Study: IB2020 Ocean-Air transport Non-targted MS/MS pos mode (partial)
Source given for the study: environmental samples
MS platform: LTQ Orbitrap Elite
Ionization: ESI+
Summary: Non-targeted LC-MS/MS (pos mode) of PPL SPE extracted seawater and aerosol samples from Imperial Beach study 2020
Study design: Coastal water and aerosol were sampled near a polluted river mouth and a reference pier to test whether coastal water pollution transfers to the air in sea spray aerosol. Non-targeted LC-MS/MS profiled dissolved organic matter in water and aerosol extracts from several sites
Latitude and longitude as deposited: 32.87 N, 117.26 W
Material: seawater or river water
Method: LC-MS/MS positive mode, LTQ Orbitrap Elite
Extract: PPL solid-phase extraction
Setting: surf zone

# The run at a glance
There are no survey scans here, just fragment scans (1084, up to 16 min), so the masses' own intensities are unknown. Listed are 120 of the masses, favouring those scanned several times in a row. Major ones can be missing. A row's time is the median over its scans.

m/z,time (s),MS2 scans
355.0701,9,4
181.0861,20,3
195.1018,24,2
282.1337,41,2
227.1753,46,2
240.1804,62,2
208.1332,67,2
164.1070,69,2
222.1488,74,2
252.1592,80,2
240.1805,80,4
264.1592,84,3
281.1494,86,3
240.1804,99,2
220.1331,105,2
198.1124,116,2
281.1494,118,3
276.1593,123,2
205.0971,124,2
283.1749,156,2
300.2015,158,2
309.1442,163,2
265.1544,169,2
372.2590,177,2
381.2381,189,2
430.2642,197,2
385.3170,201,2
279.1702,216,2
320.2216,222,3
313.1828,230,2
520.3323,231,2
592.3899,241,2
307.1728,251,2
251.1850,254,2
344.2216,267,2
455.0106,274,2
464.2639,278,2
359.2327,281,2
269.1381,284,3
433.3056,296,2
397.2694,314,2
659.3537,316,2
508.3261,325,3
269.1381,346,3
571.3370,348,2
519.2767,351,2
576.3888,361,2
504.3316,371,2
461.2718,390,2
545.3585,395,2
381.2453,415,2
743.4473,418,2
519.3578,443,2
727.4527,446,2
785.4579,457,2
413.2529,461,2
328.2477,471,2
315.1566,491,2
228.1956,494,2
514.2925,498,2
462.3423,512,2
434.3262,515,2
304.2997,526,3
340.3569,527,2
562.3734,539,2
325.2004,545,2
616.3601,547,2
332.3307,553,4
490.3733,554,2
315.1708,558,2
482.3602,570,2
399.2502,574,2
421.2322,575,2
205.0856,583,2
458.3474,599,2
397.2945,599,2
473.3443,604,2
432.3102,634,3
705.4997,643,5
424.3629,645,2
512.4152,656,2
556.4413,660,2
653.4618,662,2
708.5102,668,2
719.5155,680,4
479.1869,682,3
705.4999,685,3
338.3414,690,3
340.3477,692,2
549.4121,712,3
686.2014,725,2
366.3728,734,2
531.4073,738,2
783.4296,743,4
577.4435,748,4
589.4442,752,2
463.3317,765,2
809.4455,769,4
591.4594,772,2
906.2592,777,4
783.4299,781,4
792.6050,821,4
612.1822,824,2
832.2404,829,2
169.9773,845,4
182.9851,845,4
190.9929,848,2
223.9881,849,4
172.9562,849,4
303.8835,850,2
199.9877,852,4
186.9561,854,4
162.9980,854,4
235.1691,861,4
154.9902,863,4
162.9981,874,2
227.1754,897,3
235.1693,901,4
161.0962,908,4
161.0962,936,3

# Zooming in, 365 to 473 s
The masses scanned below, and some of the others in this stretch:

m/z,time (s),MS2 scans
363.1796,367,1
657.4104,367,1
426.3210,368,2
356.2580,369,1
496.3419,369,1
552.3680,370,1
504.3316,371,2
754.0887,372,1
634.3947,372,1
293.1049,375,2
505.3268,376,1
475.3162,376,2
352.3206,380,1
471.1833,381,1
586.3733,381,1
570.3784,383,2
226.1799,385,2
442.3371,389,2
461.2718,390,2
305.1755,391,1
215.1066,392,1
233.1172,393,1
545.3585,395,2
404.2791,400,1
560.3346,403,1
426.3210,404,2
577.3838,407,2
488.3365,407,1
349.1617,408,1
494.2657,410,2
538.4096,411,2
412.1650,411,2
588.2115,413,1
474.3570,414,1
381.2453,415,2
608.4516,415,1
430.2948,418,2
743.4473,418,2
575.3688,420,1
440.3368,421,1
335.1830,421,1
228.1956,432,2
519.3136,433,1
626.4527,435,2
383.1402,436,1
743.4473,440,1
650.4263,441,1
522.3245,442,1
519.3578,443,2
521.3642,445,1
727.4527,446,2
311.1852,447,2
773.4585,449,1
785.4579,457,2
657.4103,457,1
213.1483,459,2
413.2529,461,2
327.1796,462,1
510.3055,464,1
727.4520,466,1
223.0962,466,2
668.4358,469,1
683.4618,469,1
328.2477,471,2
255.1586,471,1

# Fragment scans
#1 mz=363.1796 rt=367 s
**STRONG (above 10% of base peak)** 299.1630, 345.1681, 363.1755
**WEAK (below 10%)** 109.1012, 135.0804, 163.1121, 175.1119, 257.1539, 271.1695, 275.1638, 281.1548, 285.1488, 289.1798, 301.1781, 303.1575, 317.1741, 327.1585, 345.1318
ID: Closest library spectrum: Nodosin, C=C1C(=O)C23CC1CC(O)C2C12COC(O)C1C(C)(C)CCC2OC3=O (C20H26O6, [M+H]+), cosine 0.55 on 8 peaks; too weak to name it. No confident formula. Mass differences fit H2O to 345.1681, 2 H2O to 327.1585, CH2O2 to 317.1741, CH2O2 + H2O to 299.1630.

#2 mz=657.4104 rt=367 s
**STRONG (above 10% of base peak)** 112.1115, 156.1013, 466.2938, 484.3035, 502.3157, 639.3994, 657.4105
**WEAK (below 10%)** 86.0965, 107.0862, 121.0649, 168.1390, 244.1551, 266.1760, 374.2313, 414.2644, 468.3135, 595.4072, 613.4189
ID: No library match. No confident formula. Small ions: 156.1013 C8H14NO2+, 112.1115 C7H14N+.

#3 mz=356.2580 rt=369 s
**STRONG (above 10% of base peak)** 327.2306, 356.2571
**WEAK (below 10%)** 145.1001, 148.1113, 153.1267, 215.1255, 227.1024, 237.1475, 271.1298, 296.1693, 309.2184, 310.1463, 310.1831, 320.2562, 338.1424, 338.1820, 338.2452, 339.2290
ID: Likely formula C23H33NO2 ([M+H]+, ion C23H34NO2+).
Fragment ions:
  356.2571 C23H34NO2+ (precursor)
  327.2306 C22H31O2+ loss of CH3N
  153.1267 C10H17O+
  148.1113 C10H14N+
  145.1001 C11H13+

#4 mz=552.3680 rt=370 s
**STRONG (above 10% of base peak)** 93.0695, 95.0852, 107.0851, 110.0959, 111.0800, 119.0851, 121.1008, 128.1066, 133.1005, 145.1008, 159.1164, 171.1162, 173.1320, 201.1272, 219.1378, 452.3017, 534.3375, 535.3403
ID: Tentative composition C34H50NO5+.
Fragment ions:
  535.3403 C34H47O5+ loss of NH3
  219.1378 C14H19O2+
  201.1272 C14H17O+
  173.1320 C13H17+
  171.1162 C13H15+
  159.1164 C12H15+
  145.1008 C11H13+
  133.1005 C10H13+
  128.1066 C7H14NO+
  121.1008 C9H13+
  119.0851 C9H11+
  111.0800 C7H11O+
  110.0959 C7H12N+
  107.0851 C8H11+
  95.0852 C7H11+
  93.0695 C7H9+
Candidates for C34H46O5 [M+NH4]+, with the chance of each:
  Tetromycin B, CC1=CC2(C)C=C(C)C(C)CC23OC(=O)C(=C(O)C2(C)C(C(C)=CCC1)C(C)=CC1C(O)CCC(C)C12)C3=O, p=0.25
  other, p=0.75

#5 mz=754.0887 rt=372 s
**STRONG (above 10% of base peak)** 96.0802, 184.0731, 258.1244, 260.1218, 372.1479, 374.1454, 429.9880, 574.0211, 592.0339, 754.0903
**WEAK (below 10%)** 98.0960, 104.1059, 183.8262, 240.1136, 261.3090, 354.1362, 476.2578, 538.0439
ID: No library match. No confident formula. Mass differences fit C6H10O5 to 592.0339. Small ions: 98.0960 C6H12N+, 96.0802 C6H10N+.

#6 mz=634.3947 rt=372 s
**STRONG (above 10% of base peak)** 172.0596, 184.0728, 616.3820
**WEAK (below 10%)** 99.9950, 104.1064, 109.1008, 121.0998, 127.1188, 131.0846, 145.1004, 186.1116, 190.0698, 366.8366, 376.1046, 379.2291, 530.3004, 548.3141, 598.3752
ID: Likely formula C35H55NO9 ([M+H]+, ion C35H56NO9+).
Fragment ions:
  616.3820 C35H54NO8+ loss of H2O
  190.0698 C7H12NO5+
  186.1116 C9H16NO3+
  172.0596 C7H10NO4+
  145.1004 C11H13+
  104.1064 C5H14NO+

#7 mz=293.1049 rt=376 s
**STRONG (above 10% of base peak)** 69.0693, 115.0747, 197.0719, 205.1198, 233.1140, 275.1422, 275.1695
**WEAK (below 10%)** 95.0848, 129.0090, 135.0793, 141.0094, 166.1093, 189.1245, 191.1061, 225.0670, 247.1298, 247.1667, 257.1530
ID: Tentatively Climbazole, CC(C)(C)C(=O)C(Oc1ccc(Cl)cc1)n1ccnc1 (C15H17ClN2O2, [M+H]+). Class: Phenol ethers.
Fragment ions:
  225.0670 C12H14ClO2+ loss of C3H4N2
  197.0719 C11H14ClO+ loss of C4H4N2O
  191.1061 C12H15O2+ loss of C3H3ClN2
  141.0094 C7H6ClO+ loss of C8H12N2O
  135.0793 C9H11O+ loss of C6H7ClN2O
  129.0090 C6H6ClO+ loss of C9H12N2O
  115.0747 C6H11O2+ loss of C9H7ClN2
  95.0848 C7H11+ loss of C8H7ClN2O2
  69.0693 C5H9+
Candidates for C15H17ClN2O2 [M+H]+, with the chance of each:
  Climbazole, CC(C)(C)C(=O)C(Oc1ccc(Cl)cc1)n1ccnc1, p=0.58
  other, p=0.42

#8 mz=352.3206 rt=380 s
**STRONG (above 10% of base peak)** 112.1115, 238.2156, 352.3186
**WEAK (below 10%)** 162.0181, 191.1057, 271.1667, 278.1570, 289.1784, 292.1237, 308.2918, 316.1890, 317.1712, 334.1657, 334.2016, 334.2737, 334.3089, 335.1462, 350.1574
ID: The ion is C22H42NO2+. This scan alone may not settle the call.
Fragment ions:
  352.3186 C22H42NO2+ (precursor)
  238.2156 C15H28NO+ loss of C7H14O
  112.1115 C7H14N+

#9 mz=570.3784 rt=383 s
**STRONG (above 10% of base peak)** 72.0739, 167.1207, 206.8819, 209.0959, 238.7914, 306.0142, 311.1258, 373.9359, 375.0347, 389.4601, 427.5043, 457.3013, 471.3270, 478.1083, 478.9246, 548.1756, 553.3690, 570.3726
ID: The ion is C34H52NO6+. This scan alone may not settle the call. Some main peaks are unassigned, so the spectrum may be mixed.

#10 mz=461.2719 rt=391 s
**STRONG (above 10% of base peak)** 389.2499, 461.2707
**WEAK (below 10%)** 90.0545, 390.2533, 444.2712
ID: Likely formula C21H42O9 ([M+Na]+, ion C21H42NaO9+). This scan alone may not settle the call.
Fragment ions:
  461.2707 C21H42NaO9+ (precursor)
  389.2499 C18H38NaO7+ loss of C3H4O2
Candidates for C21H42O9 [M+Na]+, with the chance of each:
  CCCCCCOCCOCCOCCOCCOCCOCCOCCC(=O)O, p=0.42
  CC(O)COC(C)COC(C)COC(C)COC(C)COC(C)COCCC(=O)O, p=0.06
  other, p=0.52

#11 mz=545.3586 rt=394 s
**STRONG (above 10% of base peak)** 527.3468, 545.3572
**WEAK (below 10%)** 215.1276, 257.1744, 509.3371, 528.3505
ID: Tentative composition C31H49N2O6+.
Fragment ions:
  545.3572 C31H49N2O6+ (precursor)
  527.3468 C31H47N2O5+ loss of H2O

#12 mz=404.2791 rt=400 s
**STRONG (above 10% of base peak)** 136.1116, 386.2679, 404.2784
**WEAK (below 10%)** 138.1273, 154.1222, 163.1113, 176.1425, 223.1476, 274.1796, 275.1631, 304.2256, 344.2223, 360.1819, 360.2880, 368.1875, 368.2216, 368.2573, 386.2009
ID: The ion is C24H38NO4+.
Fragment ions:
  404.2784 C24H38NO4+ (precursor)
  386.2679 C24H36NO3+ loss of H2O
  368.2573 C24H34NO2+ loss of 2 H2O
  360.2880 C23H38NO2+ loss of CO2
  304.2256 C19H30NO2+ loss of C5H8O2
  275.1631 C17H23O3+ loss of C7H15NO
  274.1796 C17H24NO2+ loss of C7H14O2
  176.1425 C12H18N+
  154.1222 C9H16NO+
  138.1273 C9H16N+
  136.1116 C9H14N+

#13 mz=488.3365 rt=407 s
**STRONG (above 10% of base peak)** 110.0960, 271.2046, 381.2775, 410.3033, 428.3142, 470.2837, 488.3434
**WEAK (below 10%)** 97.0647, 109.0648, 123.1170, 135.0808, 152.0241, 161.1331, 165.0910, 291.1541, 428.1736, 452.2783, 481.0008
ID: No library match. No confident formula. Mass differences fit C2H4O2 to 428.3142. Small ions: 110.0960 C7H12N+.

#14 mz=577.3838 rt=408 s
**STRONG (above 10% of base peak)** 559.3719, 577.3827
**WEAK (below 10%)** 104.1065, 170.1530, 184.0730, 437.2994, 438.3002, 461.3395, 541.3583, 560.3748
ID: Tentative composition C32H53N2O7+.
Fragment ions:
  577.3827 C32H53N2O7+ (precursor)
  559.3719 C32H51N2O6+ loss of H2O
  437.2994 C24H41N2O5+ loss of C8H12O2
  170.1530 C10H20NO+

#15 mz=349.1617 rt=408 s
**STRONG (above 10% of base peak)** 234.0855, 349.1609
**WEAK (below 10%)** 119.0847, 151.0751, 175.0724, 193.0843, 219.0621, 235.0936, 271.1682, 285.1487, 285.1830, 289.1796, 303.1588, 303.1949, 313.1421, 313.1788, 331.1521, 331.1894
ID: The ion is C17H26NaO6+. Another ion of the same compound would help confirm this.
Fragment ions:
  349.1609 C17H26NaO6+ (precursor)
  235.0936 C11H16NaO4+ loss of C6H10O2
  234.0855 C11H15NaO4+•
  175.0724 C9H12NaO2+ loss of C8H14O4

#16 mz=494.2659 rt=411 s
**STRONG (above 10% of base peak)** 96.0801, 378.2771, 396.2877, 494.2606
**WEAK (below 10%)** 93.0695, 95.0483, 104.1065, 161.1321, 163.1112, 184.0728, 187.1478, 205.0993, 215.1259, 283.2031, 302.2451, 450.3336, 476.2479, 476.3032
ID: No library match. No confident formula. Mass differences fit H3PO4 to 396.2877. Small ions: 96.0801 C6H10N+, 95.0483 C6H7O+.

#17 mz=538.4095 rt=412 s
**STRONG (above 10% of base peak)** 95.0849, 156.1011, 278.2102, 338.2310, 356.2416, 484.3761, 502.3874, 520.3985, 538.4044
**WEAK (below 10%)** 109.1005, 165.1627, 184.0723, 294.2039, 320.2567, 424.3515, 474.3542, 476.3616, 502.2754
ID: Likely formula C31H55NO6 ([M+H]+, ion C31H56NO6+).
Fragment ions:
  538.4044 C31H56NO6+ (precursor)
  520.3985 C31H54NO5+ loss of H2O
  502.3874 C31H52NO4+ loss of 2 H2O
  484.3761 C31H50NO3+ loss of 3 H2O
  356.2416 C19H34NO5+ loss of C12H22O
  338.2310 C19H32NO4+
  320.2567 C20H34NO2+
  278.2102 C17H28NO2+
  165.1627 C12H21+
  156.1011 C8H14NO2+
  109.1005 C8H13+
  95.0849 C7H11+

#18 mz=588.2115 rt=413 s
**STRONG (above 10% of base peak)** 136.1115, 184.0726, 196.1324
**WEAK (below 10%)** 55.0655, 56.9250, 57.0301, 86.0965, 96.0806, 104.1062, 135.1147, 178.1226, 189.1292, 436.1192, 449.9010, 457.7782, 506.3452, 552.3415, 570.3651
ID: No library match. Candidate ion formulas, none certain: C22H38NO17+ 0.13. Small ions: 136.1115 C9H14N+, 104.1062 C5H14NO+.

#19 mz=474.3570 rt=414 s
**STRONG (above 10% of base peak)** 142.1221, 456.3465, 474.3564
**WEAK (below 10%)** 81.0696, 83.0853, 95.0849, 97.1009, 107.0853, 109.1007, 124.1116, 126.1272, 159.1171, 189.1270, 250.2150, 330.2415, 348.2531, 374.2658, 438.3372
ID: The ion is C29H48NO4+.
Fragment ions:
  474.3564 C29H48NO4+ (precursor)
  456.3465 C29H46NO3+ loss of H2O
  330.2415 C21H32NO2+ loss of C8H16O2
  250.2150 C16H28NO+
  189.1270 C13H17O+
  159.1171 C12H15+
  142.1221 C8H16NO+
  126.1272 C8H16N+
  124.1116 C8H14N+
  109.1007 C8H13+
  107.0853 C8H11+
  97.1009 C7H13+
  95.0849 C7H11+
  83.0853 C6H11+
  81.0696 C6H9+

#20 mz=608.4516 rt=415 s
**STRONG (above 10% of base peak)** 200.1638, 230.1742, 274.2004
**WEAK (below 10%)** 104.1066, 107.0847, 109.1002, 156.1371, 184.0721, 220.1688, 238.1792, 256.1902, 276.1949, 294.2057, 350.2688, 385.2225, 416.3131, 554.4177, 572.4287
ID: The ion is C35H62NO7+.
Fragment ions:
  416.3131 C26H42NO3+ loss of C9H20O4
  274.2004 C14H28NO4+
  256.1902 C14H26NO3+
  238.1792 C14H24NO2+
  230.1742 C12H24NO3+
  220.1688 C14H22NO+
  200.1638 C11H22NO2+

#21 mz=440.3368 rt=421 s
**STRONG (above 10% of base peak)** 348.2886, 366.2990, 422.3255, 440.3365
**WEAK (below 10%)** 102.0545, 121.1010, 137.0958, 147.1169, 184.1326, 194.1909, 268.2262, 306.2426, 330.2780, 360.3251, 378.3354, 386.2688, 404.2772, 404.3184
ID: The ion is C25H46NO5+.
Fragment ions:
  440.3365 C25H46NO5+ (precursor)
  422.3255 C25H44NO4+ loss of H2O
  378.3354 C24H44NO2+ loss of CH2O3
  366.2990 C22H40NO3+ loss of C3H6O2
  360.3251 C24H42NO+ loss of CH4O4
  348.2886 C22H38NO2+ loss of C3H8O3
  330.2780 C22H36NO+
  268.2262 C16H30NO2+ loss of C9H16O3
  184.1326 C10H18NO2+
  147.1169 C11H15+
  137.0958 C9H13O+
  121.1010 C9H13+
  102.0545 C4H8NO2+

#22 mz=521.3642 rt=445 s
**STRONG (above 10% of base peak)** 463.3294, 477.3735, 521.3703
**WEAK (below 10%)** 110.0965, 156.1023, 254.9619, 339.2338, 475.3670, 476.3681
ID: Tentative composition C33H47N2O3+. What was isolated is the M+2 isotope of that ion.

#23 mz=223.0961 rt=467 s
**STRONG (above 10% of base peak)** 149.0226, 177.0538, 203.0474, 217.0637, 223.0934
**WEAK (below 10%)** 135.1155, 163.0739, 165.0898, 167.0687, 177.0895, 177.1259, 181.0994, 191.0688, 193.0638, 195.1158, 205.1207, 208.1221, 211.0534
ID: Tentatively Diethyl phthalate, CCOC(=O)c1ccccc1C(=O)OCC (C12H14O4, [M+H]+).
Fragment ions:
  223.0934 C12H15O4+ (precursor)
  177.0538 C10H9O3+ loss of C2H6O
  167.0687 C9H11O3+ loss of C3H4O
  163.0739 C10H11O2+ loss of C2H4O2
  149.0226 C8H5O3+ loss of C4H10O
  135.1155 C10H15+ loss of C2O4
Candidates for C12H14O4 [M+H]+, with the chance of each:
  Diethyl phthalate, CCOC(=O)c1ccccc1C(=O)OCC, p=0.63
  other, p=0.37

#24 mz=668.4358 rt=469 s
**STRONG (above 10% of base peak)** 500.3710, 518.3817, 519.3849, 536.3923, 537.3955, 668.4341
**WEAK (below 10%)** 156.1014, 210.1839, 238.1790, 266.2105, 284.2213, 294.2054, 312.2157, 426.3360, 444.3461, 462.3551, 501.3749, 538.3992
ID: Tentative composition C36H62NO10+. This scan alone may not settle the call.
Fragment ions:
  668.4341 C36H62NO10+ (precursor)
  536.3923 C31H54NO6+ loss of C5H8O4
  518.3817 C31H52NO5+ loss of C5H10O5
  500.3710 C31H50NO4+ loss of C5H12O6
  444.3461 C28H46NO3+
  312.2157 C17H30NO4+
  238.1790 C14H24NO2+
  156.1014 C8H14NO2+

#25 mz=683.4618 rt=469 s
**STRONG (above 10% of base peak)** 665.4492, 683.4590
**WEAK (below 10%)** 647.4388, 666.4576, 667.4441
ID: Tentative composition C40H63N2O7+.
Fragment ions:
  683.4590 C40H63N2O7+ (precursor)
  666.4576 C40H62N2O6+•
  665.4492 C40H61N2O6+ loss of H2O
  647.4388 C40H59N2O5+ loss of 2 H2O

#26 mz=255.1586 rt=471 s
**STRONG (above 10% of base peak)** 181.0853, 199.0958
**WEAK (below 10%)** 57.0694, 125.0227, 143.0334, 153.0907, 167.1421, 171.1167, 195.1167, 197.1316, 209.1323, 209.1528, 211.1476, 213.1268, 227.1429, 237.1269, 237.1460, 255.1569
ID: Likely formula C14H22O4 ([M+H]+, ion C14H23O4+).
Fragment ions:
  255.1569 C14H23O4+ (precursor)
  209.1528 C13H21O2+ loss of CH2O2
  199.0958 C10H15O4+ loss of C4H8
  181.0853 C10H13O3+ loss of C4H10O
  143.0334 C6H7O4+ loss of C8H16
Candidates for C14H22O4 [M+H]+, with the chance of each:
  dibutyl hex-3-ynedioate, CCCCOC(=O)CC#CCC(=O)OCCCC, p=0.06
  dibutyl 2,3-dimethylidenebutanedioate, C=C(C(=C)C(=O)OCCCC)C(=O)OCCCC, p=0.05
  other, p=0.89

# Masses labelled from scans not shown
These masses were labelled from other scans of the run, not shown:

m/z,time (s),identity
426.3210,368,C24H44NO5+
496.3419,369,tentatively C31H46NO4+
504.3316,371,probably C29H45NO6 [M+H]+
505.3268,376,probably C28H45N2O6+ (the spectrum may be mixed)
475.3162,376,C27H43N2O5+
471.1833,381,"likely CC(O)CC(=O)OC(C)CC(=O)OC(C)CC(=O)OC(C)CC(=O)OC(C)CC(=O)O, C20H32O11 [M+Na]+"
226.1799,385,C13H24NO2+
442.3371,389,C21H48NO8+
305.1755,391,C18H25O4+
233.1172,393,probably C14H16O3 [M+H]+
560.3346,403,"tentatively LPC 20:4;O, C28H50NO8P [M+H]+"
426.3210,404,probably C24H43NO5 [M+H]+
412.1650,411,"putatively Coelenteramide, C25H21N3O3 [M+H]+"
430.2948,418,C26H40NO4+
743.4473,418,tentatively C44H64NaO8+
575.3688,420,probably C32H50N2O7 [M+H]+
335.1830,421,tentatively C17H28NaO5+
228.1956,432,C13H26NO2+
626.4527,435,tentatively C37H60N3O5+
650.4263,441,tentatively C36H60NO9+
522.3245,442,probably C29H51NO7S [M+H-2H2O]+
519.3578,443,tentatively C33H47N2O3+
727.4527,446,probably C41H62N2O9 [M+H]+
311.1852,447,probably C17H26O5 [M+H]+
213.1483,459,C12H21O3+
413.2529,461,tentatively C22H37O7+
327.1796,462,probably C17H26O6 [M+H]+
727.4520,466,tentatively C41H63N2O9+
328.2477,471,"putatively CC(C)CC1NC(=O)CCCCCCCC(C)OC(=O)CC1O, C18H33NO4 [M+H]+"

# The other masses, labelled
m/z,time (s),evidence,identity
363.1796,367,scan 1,not assigned
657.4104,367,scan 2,not assigned
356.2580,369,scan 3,probably C23H33NO2 [M+H]+
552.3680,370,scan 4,tentatively C34H50NO5+
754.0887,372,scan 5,not assigned
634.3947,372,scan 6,probably C35H55NO9 [M+H]+
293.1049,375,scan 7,"tentatively Climbazole, C15H17ClN2O2 [M+H]+"
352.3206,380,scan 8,probably C22H42NO2+
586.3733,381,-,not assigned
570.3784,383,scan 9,probably C34H52NO6+ (the spectrum may be mixed)
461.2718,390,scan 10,probably C21H42O9 [M+Na]+
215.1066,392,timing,probably [M+H-H2O]+ of the molecule that gives 233.1172 (C14H16O3)
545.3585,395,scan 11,tentatively C31H49N2O6+
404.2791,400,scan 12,C24H38NO4+
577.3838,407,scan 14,tentatively C32H53N2O7+
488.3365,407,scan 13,not assigned
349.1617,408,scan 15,probably C17H26NaO6+
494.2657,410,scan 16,not assigned
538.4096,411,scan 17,probably C31H55NO6 [M+H]+
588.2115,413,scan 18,not assigned
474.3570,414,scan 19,C29H48NO4+
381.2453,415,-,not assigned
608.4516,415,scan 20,C35H62NO7+
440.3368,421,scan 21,C25H46NO5+
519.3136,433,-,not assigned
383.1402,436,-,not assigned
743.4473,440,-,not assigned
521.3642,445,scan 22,perhaps an isotope peak of C33H47N2O3+
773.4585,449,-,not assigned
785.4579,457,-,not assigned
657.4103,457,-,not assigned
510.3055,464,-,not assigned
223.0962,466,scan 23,"tentatively Diethyl phthalate, C12H14O4 [M+H]+, usually a lab contaminant"
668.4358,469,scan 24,tentatively C36H62NO10+
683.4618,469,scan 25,tentatively C40H63N2O7+
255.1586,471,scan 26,probably C14H22O4 [M+H]+

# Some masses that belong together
- At 393 s, 2 masses probably come from one molecule, C14H16O3: 233.1172 [M+H]+ and 215.1066 [M+H-H2O]+.